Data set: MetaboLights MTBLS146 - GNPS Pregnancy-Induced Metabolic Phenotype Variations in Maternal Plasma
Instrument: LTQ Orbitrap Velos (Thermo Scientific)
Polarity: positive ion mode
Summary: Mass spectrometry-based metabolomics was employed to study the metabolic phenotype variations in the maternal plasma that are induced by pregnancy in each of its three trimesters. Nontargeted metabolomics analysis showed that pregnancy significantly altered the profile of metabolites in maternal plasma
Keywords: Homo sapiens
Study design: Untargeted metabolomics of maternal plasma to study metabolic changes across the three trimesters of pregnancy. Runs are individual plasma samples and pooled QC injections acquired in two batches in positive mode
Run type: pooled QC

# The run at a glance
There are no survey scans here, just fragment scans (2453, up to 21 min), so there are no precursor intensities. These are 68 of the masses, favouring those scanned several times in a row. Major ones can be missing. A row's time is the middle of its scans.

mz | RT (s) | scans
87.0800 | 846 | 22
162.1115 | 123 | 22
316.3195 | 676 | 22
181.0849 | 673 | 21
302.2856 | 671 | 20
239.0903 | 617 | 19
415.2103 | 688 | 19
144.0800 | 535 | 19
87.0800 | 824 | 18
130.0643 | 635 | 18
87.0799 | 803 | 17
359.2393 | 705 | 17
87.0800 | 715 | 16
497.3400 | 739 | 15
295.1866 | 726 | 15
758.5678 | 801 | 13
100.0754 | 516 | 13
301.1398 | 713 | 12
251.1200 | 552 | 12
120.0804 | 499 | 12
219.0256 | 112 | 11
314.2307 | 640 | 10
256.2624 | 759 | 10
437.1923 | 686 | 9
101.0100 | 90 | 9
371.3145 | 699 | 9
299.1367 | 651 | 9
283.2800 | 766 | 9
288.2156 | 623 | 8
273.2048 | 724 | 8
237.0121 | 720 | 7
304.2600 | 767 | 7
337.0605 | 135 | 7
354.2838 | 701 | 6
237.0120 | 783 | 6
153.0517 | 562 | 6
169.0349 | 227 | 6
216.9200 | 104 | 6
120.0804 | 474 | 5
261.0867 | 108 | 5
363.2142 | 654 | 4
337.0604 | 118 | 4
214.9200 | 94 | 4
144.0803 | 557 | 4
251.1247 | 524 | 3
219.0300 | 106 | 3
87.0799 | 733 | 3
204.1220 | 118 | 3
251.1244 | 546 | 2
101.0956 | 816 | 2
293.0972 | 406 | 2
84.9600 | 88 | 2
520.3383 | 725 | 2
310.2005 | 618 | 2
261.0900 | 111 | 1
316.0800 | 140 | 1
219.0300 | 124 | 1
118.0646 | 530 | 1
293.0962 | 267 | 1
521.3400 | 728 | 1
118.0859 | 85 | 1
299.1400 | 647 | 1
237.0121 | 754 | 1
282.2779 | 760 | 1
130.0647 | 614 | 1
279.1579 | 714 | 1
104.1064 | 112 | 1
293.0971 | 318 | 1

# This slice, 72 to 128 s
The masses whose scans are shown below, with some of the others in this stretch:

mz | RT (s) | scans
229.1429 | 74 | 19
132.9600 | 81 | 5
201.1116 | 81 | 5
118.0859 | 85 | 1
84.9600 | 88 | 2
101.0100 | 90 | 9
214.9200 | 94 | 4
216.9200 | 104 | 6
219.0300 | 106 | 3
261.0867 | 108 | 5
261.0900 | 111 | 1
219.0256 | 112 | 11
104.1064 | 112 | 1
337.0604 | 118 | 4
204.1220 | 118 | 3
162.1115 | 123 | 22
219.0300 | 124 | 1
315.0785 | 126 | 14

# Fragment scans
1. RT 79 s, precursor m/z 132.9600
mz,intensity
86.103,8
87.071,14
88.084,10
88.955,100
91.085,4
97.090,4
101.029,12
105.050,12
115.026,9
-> Likely inorganic or metal-containing ion. This scan alone may not settle the call.

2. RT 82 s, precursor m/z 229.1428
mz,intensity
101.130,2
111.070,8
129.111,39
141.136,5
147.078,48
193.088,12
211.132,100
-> Likely formula C12H20O4 ([M+H]+, ion C12H21O4+).

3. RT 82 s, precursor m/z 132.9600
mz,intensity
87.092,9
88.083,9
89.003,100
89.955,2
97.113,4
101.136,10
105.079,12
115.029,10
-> Likely inorganic or metal-containing ion. This scan alone may not settle the call.

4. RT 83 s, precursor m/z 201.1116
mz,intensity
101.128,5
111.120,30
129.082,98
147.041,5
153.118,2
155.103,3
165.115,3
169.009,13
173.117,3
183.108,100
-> Tentative composition C10H17O4+. This scan alone may not settle the call. Much of the strong signal is not assigned to this ion.

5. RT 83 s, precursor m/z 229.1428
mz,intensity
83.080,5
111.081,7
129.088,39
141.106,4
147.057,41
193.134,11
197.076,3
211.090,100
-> The ion is C12H21O4+. This scan alone may not settle the call. Much of the strong signal is not assigned to this ion.

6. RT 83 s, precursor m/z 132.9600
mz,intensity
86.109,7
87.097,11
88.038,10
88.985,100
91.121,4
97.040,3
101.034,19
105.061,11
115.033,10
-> Likely inorganic or metal-containing ion. This scan alone may not settle the call.

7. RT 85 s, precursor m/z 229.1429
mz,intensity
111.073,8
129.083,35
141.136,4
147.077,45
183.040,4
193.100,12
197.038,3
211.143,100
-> Tentative composition C12H21O4+. This scan alone may not settle the call. Much of the strong signal is not assigned to this ion.

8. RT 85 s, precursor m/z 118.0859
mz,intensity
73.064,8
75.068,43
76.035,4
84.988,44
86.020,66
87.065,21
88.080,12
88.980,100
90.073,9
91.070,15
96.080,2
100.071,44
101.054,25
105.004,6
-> Tentative composition C5H12NO2+. Much of the strong signal is not assigned to this ion.

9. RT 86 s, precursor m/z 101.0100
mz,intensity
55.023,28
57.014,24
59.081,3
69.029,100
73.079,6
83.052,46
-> Likely inorganic or metal-containing ion. This scan alone may not settle the call.

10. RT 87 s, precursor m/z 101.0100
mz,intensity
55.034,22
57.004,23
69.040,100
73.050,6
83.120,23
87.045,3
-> Likely inorganic or metal-containing ion. This scan alone may not settle the call.

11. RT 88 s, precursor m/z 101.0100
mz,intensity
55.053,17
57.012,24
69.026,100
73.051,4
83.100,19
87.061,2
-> Likely inorganic or metal-containing ion. This scan alone may not settle the call.

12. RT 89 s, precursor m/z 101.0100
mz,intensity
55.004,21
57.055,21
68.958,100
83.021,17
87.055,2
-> Likely inorganic or metal-containing ion. This scan alone may not settle the call.

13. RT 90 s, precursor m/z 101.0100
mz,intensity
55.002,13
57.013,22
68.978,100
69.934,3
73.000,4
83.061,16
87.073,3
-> Likely inorganic or metal-containing ion. This scan alone may not settle the call.

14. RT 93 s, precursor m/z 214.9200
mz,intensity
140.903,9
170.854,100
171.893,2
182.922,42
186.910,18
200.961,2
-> Likely inorganic or metal-containing ion.

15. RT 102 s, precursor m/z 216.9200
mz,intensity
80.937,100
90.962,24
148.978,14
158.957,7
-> Likely inorganic or metal-containing ion. This scan alone may not settle the call.

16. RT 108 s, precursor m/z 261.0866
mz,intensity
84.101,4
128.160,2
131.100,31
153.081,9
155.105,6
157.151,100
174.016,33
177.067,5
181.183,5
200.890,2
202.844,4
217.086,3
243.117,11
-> The ion is C8H18N2NaO4S+. This scan alone may not settle the call. Much of the strong signal is not assigned to this ion.

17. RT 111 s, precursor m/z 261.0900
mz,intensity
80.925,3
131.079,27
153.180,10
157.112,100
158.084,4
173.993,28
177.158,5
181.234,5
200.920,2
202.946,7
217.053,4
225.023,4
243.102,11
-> The ion is C8H18N2NaO4S+. This scan alone may not settle the call. Much of the strong signal is not assigned to this ion.

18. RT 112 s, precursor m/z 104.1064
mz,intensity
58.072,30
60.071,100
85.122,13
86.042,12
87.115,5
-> Tentative composition C5H14NO+. This scan alone may not settle the call. Much of the strong signal is not assigned to this ion.

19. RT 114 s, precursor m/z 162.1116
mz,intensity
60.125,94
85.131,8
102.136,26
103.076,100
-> Tentative composition C7H16NO3+. Much of the strong signal is not assigned to this ion.

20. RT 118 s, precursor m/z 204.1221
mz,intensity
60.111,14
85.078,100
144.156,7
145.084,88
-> The ion is C9H18NO4+. This scan alone may not settle the call. Much of the strong signal is not assigned to this ion.

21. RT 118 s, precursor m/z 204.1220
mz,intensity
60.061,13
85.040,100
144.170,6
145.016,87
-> The ion is C9H18NO4+. This scan alone may not settle the call. Much of the strong signal is not assigned to this ion.

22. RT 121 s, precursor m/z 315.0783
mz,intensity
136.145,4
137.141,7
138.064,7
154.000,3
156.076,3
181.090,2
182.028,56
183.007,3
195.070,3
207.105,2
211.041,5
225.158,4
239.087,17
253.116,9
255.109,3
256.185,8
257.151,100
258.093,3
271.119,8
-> Tentative composition C10H16N2NaO8+. This scan alone may not settle the call. Much of the strong signal is not assigned to this ion.

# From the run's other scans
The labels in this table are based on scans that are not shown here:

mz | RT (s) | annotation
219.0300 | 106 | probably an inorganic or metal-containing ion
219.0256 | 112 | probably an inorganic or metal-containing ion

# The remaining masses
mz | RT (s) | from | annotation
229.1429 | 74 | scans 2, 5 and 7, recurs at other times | probably C12H20O4 [M+H]+ (perhaps background, or a peak's tail)
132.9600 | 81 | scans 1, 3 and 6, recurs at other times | probably an inorganic or metal-containing ion (perhaps background, or a peak's tail)
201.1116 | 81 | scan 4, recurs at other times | tentatively C10H17O4+ (the spectrum may be mixed) (perhaps background, or a peak's tail)
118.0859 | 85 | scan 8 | tentatively C5H12NO2+ (the spectrum may be mixed)
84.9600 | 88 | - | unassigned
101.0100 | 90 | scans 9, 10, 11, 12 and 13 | probably an inorganic or metal-containing ion
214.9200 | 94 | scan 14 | probably an inorganic or metal-containing ion
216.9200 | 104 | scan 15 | probably an inorganic or metal-containing ion
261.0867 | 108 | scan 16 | probably C8H18N2NaO4S+ (the spectrum may be mixed)
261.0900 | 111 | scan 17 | probably C8H18N2NaO4S+ (the spectrum may be mixed)
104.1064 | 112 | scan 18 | tentatively C5H14NO+ (the spectrum may be mixed)
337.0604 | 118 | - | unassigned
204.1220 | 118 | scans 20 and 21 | probably C9H18NO4+ (the spectrum may be mixed)
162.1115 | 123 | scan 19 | tentatively C7H16NO3+ (the spectrum may be mixed)
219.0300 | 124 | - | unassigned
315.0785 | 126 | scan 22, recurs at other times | tentatively C10H16N2NaO8+ (the spectrum may be mixed) (perhaps background, or a peak's tail)